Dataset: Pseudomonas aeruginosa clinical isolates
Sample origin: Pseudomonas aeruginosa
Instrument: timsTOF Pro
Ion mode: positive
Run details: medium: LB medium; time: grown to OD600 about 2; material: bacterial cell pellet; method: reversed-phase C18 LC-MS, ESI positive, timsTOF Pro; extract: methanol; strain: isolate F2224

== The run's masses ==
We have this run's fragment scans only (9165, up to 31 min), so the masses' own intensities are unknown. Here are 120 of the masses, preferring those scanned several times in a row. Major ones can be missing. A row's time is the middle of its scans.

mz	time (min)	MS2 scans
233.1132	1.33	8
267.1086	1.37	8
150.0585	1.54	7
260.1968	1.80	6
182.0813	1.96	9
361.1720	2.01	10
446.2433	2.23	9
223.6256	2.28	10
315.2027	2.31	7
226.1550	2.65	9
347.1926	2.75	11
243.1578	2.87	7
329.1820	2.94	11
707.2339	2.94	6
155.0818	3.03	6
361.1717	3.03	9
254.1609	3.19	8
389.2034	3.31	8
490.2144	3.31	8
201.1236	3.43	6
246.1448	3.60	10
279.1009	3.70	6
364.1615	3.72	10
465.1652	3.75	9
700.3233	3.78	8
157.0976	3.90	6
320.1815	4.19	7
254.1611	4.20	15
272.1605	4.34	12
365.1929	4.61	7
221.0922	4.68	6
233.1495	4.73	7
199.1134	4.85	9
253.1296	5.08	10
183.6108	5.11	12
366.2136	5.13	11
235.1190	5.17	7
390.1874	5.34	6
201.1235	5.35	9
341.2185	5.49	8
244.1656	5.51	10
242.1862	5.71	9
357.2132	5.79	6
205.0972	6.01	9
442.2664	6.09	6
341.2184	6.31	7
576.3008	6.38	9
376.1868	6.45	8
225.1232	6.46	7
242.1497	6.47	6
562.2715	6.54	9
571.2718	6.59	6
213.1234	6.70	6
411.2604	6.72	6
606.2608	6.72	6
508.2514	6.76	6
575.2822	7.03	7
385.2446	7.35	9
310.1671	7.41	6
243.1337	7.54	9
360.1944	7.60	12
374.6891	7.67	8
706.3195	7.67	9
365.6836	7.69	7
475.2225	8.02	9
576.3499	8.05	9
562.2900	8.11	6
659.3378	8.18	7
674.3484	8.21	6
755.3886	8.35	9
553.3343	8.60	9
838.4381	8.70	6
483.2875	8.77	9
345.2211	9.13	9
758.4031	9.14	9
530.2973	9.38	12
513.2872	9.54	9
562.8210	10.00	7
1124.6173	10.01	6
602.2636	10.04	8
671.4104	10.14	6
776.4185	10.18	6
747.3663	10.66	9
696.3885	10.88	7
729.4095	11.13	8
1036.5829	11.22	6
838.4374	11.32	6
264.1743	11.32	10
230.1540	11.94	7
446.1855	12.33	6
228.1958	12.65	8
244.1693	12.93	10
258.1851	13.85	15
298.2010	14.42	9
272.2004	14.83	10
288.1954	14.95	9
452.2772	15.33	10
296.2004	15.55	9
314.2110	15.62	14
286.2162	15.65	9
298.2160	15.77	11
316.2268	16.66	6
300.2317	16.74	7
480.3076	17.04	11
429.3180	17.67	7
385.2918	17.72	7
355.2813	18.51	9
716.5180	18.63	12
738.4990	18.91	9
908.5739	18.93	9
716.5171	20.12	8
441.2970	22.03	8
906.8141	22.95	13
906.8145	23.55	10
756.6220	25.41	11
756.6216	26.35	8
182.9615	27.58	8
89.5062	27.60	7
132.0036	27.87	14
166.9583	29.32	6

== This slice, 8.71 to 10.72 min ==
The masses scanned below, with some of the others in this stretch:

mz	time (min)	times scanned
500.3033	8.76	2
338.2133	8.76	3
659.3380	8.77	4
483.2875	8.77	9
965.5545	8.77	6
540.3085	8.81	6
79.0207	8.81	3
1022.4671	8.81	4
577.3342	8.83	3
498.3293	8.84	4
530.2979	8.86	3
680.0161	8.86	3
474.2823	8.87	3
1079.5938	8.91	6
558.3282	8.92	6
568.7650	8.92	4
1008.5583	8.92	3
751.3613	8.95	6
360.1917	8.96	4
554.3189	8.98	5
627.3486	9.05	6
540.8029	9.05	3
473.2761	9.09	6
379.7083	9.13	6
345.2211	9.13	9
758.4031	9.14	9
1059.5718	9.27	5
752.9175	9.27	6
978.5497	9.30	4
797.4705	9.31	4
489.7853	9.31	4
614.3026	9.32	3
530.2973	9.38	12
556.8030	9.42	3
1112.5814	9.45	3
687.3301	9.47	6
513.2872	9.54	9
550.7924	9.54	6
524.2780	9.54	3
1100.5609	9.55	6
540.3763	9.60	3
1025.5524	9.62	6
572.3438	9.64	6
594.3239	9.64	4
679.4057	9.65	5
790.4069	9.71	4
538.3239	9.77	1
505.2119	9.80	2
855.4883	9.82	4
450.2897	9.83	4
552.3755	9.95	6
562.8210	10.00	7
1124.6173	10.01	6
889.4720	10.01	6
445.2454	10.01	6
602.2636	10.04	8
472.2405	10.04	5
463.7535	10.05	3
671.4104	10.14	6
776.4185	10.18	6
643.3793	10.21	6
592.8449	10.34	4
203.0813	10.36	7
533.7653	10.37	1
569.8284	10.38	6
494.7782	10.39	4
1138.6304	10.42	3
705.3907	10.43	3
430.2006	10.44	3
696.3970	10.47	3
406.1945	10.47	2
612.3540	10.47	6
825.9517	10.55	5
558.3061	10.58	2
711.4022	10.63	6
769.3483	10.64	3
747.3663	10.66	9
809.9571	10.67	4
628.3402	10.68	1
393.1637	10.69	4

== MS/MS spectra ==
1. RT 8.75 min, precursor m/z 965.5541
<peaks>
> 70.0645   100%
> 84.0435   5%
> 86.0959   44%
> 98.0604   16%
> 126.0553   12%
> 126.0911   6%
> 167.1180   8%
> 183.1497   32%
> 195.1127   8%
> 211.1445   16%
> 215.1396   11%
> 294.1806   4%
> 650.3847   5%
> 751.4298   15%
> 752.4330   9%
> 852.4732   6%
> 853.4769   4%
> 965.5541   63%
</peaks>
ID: Fragments with one fitting formula: 126.0553 C6H8NO2+, 98.0604 C5H8NO+, 86.0959 C5H12N+, 70.0645 C4H8N+.

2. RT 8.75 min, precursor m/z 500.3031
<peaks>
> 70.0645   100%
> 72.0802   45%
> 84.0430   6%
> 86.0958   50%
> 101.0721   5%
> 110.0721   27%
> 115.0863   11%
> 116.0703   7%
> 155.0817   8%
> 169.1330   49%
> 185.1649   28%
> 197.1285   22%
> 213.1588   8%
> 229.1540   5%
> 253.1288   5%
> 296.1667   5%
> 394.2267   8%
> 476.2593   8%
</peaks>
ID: Fragments with one fitting formula: 155.0817 C7H11N2O2+, 115.0863 C5H11N2O+, 86.0958 C5H12N+, 72.0802 C4H10N+, 70.0645 C4H8N+.

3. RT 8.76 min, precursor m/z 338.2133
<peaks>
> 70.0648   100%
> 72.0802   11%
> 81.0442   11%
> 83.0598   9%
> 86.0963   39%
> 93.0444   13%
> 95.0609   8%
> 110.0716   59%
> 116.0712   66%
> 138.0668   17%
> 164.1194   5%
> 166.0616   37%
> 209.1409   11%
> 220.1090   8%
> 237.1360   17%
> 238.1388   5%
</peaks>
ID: Fragments with one fitting formula: 116.0712 C5H10NO2+, 93.0444 C5H5N2+, 86.0963 C5H12N+, 72.0802 C4H10N+, 70.0648 C4H8N+.

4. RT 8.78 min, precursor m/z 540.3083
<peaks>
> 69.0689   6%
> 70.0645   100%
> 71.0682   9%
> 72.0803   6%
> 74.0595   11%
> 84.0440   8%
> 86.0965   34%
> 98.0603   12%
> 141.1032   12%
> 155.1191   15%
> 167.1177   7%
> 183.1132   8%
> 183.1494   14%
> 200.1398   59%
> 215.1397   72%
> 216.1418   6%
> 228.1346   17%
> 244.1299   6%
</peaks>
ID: Fragments with one fitting formula: 141.1032 C7H13N2O+, 98.0603 C5H8NO+, 86.0965 C5H12N+, 74.0595 C3H8NO+, 70.0645 C4H8N+.

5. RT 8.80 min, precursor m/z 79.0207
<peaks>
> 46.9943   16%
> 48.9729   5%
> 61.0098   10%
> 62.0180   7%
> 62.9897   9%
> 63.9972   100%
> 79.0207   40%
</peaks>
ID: Mass differences fit H2O to 61.0098, CH4O to 46.9943. Assigned ions: 62.9897 CH3OS+, 61.0098 C2H5S+, 46.9943 CH3S+. [M+H]+ of C2H6OS, probably Dimethyl sulfoxide, C[S+](C)[O-]. Estimated probability 0.78.
Candidates for C2H6OS [M+H]+, with the chance of each: Dimethyl sulfoxide, C[S+](C)[O-]: 0.78; other: 0.22

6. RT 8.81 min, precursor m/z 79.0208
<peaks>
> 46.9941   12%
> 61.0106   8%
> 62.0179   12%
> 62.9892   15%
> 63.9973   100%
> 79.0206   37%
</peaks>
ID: Mass differences fit CH4O to 46.9941. Fragments: 62.9892 CH3OS+, 61.0106 C2H5S+, 46.9941 CH3S+. [M+H]+ of C2H6OS, probably Dimethyl sulfoxide, C[S+](C)[O-]. Estimated probability 0.78.
Candidates for C2H6OS [M+H]+, with the chance of each: Dimethyl sulfoxide, C[S+](C)[O-]: 0.78; other: 0.22

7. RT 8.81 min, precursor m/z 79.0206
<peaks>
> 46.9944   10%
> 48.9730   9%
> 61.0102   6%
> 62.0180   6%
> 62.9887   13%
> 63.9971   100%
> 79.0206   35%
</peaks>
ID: Mass differences fit CH4O to 46.9944. Assigned ions: 61.0102 C2H5S+, 46.9944 CH3S+. [M+H]+ of C2H6OS, probably Dimethyl sulfoxide, C[S+](C)[O-]. Estimated probability 0.78.
Candidates for C2H6OS [M+H]+, with the chance of each: Dimethyl sulfoxide, C[S+](C)[O-]: 0.78; other: 0.22

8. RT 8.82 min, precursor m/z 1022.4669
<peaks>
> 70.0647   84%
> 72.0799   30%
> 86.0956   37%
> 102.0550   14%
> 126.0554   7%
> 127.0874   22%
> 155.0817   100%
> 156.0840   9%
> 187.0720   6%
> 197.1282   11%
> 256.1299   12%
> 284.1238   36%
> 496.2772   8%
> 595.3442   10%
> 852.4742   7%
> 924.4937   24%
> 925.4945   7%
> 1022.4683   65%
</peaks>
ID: Mass differences fit H3PO4 to 924.4937. Fragments with one fitting formula: 155.0817 C7H11N2O2+, 127.0874 C6H11N2O+, 126.0554 C6H8NO2+, 102.0550 C4H8NO2+, 70.0647 C4H8N+.

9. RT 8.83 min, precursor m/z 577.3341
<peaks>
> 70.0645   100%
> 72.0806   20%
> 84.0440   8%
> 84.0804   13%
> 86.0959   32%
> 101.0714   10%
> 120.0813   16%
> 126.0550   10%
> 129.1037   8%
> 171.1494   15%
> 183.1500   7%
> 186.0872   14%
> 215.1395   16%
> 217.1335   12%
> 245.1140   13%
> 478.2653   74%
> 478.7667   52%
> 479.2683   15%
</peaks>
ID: Fragments with one fitting formula: 120.0813 C8H10N+, 86.0959 C5H12N+, 84.0804 C5H10N+, 72.0806 C4H10N+, 70.0645 C4H8N+.

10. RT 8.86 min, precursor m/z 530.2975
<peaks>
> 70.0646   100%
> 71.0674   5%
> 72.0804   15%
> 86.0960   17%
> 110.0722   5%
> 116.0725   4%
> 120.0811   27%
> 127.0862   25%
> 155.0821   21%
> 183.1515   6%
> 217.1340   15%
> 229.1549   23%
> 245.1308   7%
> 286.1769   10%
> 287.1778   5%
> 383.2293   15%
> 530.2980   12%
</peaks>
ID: Assigned ions: 120.0811 C8H10N+, 70.0646 C4H8N+. [M+H]+ of C27H39N5O6; a weak lead is CCC(C)C(NC(=O)C1CCCN1C(=O)CNC(=O)C1CCCN1C(=O)C(N)Cc1ccccc1)C(=O)O or something close to it. Estimated probability 0.53.
Candidates for C27H39N5O6 [M+H]+, with the chance of each: CCC(C)C(NC(=O)C1CCCN1C(=O)CNC(=O)C1CCCN1C(=O)C(N)Cc1ccccc1)C(=O)O: 0.40; CC(C)CC(NC(=O)C1CCCN1C(=O)CNC(=O)C1CCCN1C(=O)C(N)Cc1ccccc1)C(=O)O (in silico): 0.04; other: 0.56

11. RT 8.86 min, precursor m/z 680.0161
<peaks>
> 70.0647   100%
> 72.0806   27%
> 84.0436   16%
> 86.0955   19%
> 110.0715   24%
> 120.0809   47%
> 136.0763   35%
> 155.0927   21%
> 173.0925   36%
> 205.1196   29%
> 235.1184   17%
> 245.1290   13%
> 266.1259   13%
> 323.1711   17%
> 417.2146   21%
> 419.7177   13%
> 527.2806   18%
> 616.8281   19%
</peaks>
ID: Fragments with one fitting formula: 173.0925 C7H13N2O3+, 136.0763 C8H10NO+, 120.0809 C8H10N+, 72.0806 C4H10N+, 70.0647 C4H8N+.

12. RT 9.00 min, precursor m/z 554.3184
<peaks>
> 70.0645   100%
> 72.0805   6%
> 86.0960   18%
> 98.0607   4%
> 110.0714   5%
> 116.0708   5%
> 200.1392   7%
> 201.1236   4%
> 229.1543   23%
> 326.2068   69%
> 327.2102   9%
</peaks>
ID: Peaks explained: 326.2068 C16H28N3O4+, 229.1543 C11H21N2O3+, 70.0645 C4H8N+. C26H44N5O8+; most likely C26H43N5O8 as [M+H]+. No structure assigned. Estimated probability 0.99.
Candidates for C26H43N5O8 [M+H]+, with the chance of each: CCC(C)C(NC(=O)C1CCCN1C(=O)C1CCCN1C(=O)C(NC(=O)C(N)CC(=O)O)C(C)CC)C(=O)O (in silico): 0.11; other: 0.89

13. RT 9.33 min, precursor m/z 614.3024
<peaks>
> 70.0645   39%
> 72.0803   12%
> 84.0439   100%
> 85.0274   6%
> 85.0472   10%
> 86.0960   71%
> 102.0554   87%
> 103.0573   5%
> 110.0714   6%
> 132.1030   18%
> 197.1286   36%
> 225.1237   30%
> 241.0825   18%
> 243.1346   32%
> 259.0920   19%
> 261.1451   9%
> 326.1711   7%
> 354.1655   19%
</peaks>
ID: Peaks explained: 243.1346 C11H19N2O4+, 197.1286 C10H17N2O2+, 102.0554 C4H8NO2+, 86.0960 C5H12N+, 84.0439 C4H6NO+, 70.0645 C4H8N+. C27H44N5O11+; most likely C27H43N5O11 as [M+H]+. No structure assigned. Estimated probability 0.92. Likely class: Polypeptides.
Candidates for C27H43N5O11 [M+H]+, with the chance of each: CC(C)CC(NC(=O)C(CCC(=O)O)NC(=O)C(CCC(=O)O)NC(=O)C(CC(C)C)NC(=O)C1CCC(=O)N1)C(=O)O (in silico): 0.11; CCC(C)C(NC(=O)C(CCC(=O)O)NC(=O)C(CCC(=O)O)NC(=O)C(NC(=O)C1CCC(=O)N1)C(C)CC)C(=O)O (in silico): 0.05; other: 0.84

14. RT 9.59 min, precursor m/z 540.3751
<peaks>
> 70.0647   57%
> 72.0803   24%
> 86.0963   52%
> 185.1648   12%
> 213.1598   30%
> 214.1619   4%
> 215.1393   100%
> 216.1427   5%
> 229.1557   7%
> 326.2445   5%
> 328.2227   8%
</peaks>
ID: Fragments: 215.1393 C10H19N2O3+, 70.0647 C4H8N+. C27H50N5O6+; most likely C27H49N5O6 as [M+H]+. No structure assigned. Estimated probability 0.96.

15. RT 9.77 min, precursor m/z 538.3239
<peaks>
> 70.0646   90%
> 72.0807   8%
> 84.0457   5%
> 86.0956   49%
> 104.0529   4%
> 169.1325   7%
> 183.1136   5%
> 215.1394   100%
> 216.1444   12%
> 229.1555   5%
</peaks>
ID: Assigned product ions: 215.1394 C10H19N2O3+, 70.0646 C4H8N+. Composition C26H44N5O7+; not identified further. Estimated probability 0.99. Likely class: Polypeptides.

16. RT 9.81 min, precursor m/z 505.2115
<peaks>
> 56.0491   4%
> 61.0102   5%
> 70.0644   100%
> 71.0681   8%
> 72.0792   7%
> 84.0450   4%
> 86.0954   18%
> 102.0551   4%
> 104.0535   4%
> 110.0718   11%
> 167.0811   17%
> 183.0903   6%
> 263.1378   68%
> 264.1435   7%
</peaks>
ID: Fragment formulas: 167.0811 C8H11N2O2+, 110.0718 C5H8N3+, 70.0644 C4H8N+, 61.0102 C2H5S+. Composition C24H33N4O6S+; not identified further. Estimated probability 0.96.

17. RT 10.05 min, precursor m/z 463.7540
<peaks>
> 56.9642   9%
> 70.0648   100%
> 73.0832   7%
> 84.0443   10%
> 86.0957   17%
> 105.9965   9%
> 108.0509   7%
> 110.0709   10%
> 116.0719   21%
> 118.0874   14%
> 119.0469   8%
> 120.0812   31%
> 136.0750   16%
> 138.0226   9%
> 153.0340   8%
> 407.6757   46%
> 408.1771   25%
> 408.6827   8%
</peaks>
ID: Fragments with one fitting formula: 120.0812 C8H10N+, 110.0709 C5H8N3+, 84.0443 C4H6NO+, 70.0648 C4H8N+.

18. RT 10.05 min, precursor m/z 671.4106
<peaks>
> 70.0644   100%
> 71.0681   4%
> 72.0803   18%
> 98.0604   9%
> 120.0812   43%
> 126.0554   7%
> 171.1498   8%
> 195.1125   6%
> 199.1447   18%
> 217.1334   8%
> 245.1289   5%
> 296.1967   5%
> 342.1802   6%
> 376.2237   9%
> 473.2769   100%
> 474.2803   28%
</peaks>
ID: Peaks explained: 473.2769 C25H37N4O5+, 70.0644 C4H8N+. [M+H]+ of C35H54N6O7; a weak lead is CC(C)CC(NC(=O)C(Cc1ccccc1)NC(=O)C1CCCN1C(=O)C1CCCN1C(=O)C(NC(=O)C(N)C(C)C)C(C)C)C(=O)O or something close to it. Estimated probability 0.59.

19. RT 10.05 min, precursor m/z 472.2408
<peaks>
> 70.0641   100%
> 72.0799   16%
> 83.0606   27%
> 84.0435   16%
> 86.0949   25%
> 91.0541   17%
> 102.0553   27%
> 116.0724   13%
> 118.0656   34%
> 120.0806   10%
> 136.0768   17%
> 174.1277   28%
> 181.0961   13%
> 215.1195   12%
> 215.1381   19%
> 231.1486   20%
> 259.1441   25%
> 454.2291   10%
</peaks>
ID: Fragments with one fitting formula: 174.1277 C12H16N+, 118.0656 C8H8N+, 102.0553 C4H8NO2+, 91.0541 C7H7+, 83.0606 C4H7N2+.

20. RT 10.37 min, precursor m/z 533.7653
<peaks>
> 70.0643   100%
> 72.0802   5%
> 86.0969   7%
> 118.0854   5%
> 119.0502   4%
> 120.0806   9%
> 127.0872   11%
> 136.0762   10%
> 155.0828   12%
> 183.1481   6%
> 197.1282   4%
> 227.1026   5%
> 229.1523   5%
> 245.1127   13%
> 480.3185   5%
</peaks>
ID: Fragments with one fitting formula: 136.0762 C8H10NO+, 127.0872 C6H11N2O+, 120.0806 C8H10N+, 86.0969 C5H12N+.

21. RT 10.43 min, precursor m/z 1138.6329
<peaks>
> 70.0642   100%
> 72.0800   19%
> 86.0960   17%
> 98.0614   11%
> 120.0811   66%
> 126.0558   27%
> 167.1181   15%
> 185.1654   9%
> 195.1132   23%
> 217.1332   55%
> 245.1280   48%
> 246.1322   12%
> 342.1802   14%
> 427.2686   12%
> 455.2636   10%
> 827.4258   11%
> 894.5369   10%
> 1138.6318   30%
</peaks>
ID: Fragments with one fitting formula: 167.1181 C9H15N2O+, 126.0558 C6H8NO2+, 120.0811 C8H10N+, 86.0960 C5H12N+.

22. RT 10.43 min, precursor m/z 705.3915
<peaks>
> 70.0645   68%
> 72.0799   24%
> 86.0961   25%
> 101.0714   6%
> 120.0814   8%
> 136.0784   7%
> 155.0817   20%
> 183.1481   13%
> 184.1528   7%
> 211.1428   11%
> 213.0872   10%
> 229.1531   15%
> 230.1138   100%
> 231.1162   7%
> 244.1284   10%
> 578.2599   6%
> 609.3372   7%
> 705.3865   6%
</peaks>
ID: Fragments with one fitting formula: 155.0817 C7H11N2O2+, 120.0814 C8H10N+, 101.0714 C4H9N2O+, 86.0961 C5H12N+, 70.0645 C4H8N+.

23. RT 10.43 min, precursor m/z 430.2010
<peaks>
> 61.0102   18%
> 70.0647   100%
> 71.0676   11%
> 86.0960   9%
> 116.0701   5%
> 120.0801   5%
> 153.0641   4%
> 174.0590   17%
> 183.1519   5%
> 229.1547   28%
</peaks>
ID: Fragments: 229.1547 C11H21N2O3+, 70.0647 C4H8N+. C19H32N3O6S+; most likely C19H31N3O6S as [M+H]+. No structure assigned. Estimated probability 0.89.

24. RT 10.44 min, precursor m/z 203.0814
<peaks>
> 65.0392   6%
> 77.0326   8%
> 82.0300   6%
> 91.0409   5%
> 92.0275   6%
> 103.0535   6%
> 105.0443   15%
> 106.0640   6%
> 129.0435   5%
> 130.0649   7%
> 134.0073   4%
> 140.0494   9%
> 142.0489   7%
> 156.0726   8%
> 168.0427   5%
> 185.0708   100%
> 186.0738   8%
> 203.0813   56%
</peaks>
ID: Mass differences fit H2O to 185.0708. C11H11N2O2+; most likely C11H10N2O2 as [M+H]+. No structure assigned. A better scan would help confirm this. Estimated probability 0.89.
Candidates for C11H10N2O2 [M+H]+, with the chance of each: Vasicinone, O=c1c2ccccc2nc2n1CCC2O: 0.31; 2-(1H-pyrrol-3-ylamino)benzoic acid, O=C(O)c1ccccc1Nc1cc[nH]c1: 0.03; other: 0.66

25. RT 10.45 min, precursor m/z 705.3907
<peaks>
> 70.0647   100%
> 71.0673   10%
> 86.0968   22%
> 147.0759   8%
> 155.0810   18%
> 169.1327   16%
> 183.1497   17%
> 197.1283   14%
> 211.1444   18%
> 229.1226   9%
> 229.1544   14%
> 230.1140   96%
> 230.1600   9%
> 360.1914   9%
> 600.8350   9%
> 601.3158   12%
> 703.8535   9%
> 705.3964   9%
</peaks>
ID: Fragments with one fitting formula: 147.0759 C5H11N2O3+, 86.0968 C5H12N+, 70.0647 C4H8N+.

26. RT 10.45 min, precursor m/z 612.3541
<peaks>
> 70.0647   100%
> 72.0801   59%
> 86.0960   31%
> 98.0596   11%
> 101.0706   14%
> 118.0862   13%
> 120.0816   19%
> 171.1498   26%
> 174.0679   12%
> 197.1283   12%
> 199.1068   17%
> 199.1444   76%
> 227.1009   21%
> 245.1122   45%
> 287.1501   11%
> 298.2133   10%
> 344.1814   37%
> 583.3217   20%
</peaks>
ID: Fragments with one fitting formula: 171.1498 C9H19N2O+, 120.0816 C8H10N+, 86.0960 C5H12N+, 72.0801 C4H10N+, 70.0647 C4H8N+.

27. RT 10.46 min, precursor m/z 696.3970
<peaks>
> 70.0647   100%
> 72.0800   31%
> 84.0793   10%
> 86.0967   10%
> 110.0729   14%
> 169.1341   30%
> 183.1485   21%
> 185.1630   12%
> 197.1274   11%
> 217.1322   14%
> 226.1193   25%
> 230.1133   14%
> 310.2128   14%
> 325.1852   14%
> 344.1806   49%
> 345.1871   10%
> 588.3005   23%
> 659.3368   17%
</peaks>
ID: Fragments with one fitting formula: 169.1341 C9H17N2O+, 86.0967 C5H12N+, 70.0647 C4H8N+.

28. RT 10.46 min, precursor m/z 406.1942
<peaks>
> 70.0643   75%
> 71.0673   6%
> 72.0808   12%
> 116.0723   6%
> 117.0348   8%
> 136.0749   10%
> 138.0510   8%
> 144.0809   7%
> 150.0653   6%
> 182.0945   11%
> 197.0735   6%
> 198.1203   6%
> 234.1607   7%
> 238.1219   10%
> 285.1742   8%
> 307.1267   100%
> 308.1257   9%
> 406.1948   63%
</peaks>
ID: C18H29N3NaO6+; most likely C18H29N3O6 as [M+Na]+. No structure assigned. This ion alone may not settle the call. Estimated probability 0.76.

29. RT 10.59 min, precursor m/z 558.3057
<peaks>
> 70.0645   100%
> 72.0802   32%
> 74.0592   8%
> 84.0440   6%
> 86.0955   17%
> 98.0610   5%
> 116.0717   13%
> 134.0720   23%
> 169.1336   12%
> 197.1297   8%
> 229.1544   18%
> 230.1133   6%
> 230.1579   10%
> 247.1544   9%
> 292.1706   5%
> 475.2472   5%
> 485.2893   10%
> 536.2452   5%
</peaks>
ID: Fragments with one fitting formula: 84.0440 C4H6NO+, 72.0802 C4H10N+, 70.0645 C4H8N+.

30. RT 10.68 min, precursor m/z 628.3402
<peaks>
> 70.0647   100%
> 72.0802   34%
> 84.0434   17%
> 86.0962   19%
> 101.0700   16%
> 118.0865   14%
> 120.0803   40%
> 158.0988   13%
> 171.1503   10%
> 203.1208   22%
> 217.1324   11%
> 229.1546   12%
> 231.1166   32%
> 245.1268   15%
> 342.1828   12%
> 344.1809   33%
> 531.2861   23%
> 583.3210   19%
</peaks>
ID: Mass differences fit CH3NO to 583.3210. Fragments with one fitting formula: 120.0803 C8H10N+, 118.0865 C5H12NO2+, 86.0962 C5H12N+, 72.0802 C4H10N+, 70.0647 C4H8N+.

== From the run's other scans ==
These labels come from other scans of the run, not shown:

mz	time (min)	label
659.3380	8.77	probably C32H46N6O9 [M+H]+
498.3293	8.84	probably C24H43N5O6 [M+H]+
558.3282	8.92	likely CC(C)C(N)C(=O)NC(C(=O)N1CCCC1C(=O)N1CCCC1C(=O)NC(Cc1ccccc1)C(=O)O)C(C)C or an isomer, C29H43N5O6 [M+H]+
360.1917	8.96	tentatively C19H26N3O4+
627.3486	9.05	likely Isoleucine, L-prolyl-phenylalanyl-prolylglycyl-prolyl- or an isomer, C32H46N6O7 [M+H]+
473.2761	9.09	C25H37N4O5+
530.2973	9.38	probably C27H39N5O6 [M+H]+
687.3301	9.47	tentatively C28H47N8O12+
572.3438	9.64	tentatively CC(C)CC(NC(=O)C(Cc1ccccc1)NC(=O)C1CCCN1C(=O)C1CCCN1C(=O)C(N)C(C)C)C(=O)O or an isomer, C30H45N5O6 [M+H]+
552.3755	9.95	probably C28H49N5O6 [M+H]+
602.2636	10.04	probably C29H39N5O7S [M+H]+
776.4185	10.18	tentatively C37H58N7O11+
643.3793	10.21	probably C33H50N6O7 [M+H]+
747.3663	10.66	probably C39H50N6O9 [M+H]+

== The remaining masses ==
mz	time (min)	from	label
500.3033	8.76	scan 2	unlabelled
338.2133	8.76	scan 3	unlabelled
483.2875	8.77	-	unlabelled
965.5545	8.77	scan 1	unlabelled
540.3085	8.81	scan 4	unlabelled
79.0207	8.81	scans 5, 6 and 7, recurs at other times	likely Dimethyl sulfoxide, C2H6OS [M+H]+, usually a lab contaminant (perhaps background, or a peak's tail)
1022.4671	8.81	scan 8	unlabelled
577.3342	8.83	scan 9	unlabelled
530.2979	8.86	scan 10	tentatively CCC(C)C(NC(=O)C1CCCN1C(=O)CNC(=O)C1CCCN1C(=O)C(N)Cc1ccccc1)C(=O)O or an isomer, C27H39N5O6 [M+H]+
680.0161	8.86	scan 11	unlabelled
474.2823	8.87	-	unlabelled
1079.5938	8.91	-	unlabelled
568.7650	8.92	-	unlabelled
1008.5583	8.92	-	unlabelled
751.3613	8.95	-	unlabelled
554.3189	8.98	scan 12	probably C26H43N5O8 [M+H]+
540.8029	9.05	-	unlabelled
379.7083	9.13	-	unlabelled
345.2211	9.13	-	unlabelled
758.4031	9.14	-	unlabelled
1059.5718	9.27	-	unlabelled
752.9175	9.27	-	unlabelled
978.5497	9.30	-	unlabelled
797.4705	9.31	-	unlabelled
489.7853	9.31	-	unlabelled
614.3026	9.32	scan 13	probably C27H43N5O11 [M+H]+
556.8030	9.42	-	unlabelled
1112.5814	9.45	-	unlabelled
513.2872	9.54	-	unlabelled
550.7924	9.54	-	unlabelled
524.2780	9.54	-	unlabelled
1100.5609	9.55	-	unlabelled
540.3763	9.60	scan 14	probably C27H49N5O6 [M+H]+
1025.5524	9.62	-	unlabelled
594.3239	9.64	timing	probably [M+Na]+ of the molecule that gives 572.3438 (C30H45N5O6)
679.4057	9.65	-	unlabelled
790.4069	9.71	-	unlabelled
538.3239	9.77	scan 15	C26H44N5O7+
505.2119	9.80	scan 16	C24H33N4O6S+
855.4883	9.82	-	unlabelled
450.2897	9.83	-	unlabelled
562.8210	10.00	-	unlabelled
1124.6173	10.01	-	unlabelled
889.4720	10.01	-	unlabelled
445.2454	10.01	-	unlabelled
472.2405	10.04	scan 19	unlabelled
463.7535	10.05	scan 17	unlabelled
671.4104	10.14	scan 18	tentatively CC(C)CC(NC(=O)C(Cc1ccccc1)NC(=O)C1CCCN1C(=O)C1CCCN1C(=O)C(NC(=O)C(N)C(C)C)C(C)C)C(=O)O or an isomer, C35H54N6O7 [M+H]+
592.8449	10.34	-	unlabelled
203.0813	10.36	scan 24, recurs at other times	probably C11H10N2O2 [M+H]+ (perhaps background, or a peak's tail)
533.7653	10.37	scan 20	unlabelled
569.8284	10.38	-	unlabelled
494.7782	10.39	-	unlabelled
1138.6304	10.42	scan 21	unlabelled
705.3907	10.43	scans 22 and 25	unlabelled
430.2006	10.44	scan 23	probably C19H31N3O6S [M+H]+
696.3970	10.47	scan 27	unlabelled
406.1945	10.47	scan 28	probably C18H29N3O6 [M+Na]+
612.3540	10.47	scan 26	unlabelled
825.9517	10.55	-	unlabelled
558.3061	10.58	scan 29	unlabelled
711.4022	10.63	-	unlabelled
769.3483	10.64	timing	probably [M+Na]+ of the molecule that gives 747.3663 (C39H50N6O9)
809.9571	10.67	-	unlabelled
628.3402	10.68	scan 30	unlabelled
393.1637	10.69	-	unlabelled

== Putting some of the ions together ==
- At 9.64 min, 2 masses probably come from one molecule, tentatively CC(C)CC(NC(=O)C(Cc1ccccc1)NC(=O)C1CCCN1C(=O)C1CCCN1C(=O)C(N)C(C)C)C(=O)O or an isomer (C30H45N5O6): 572.3438 [M+H]+ and 594.3239 [M+Na]+.
- At 10.66 min, 2 masses probably come from one molecule, C39H50N6O9: 747.3663 [M+H]+ and 769.3483 [M+Na]+.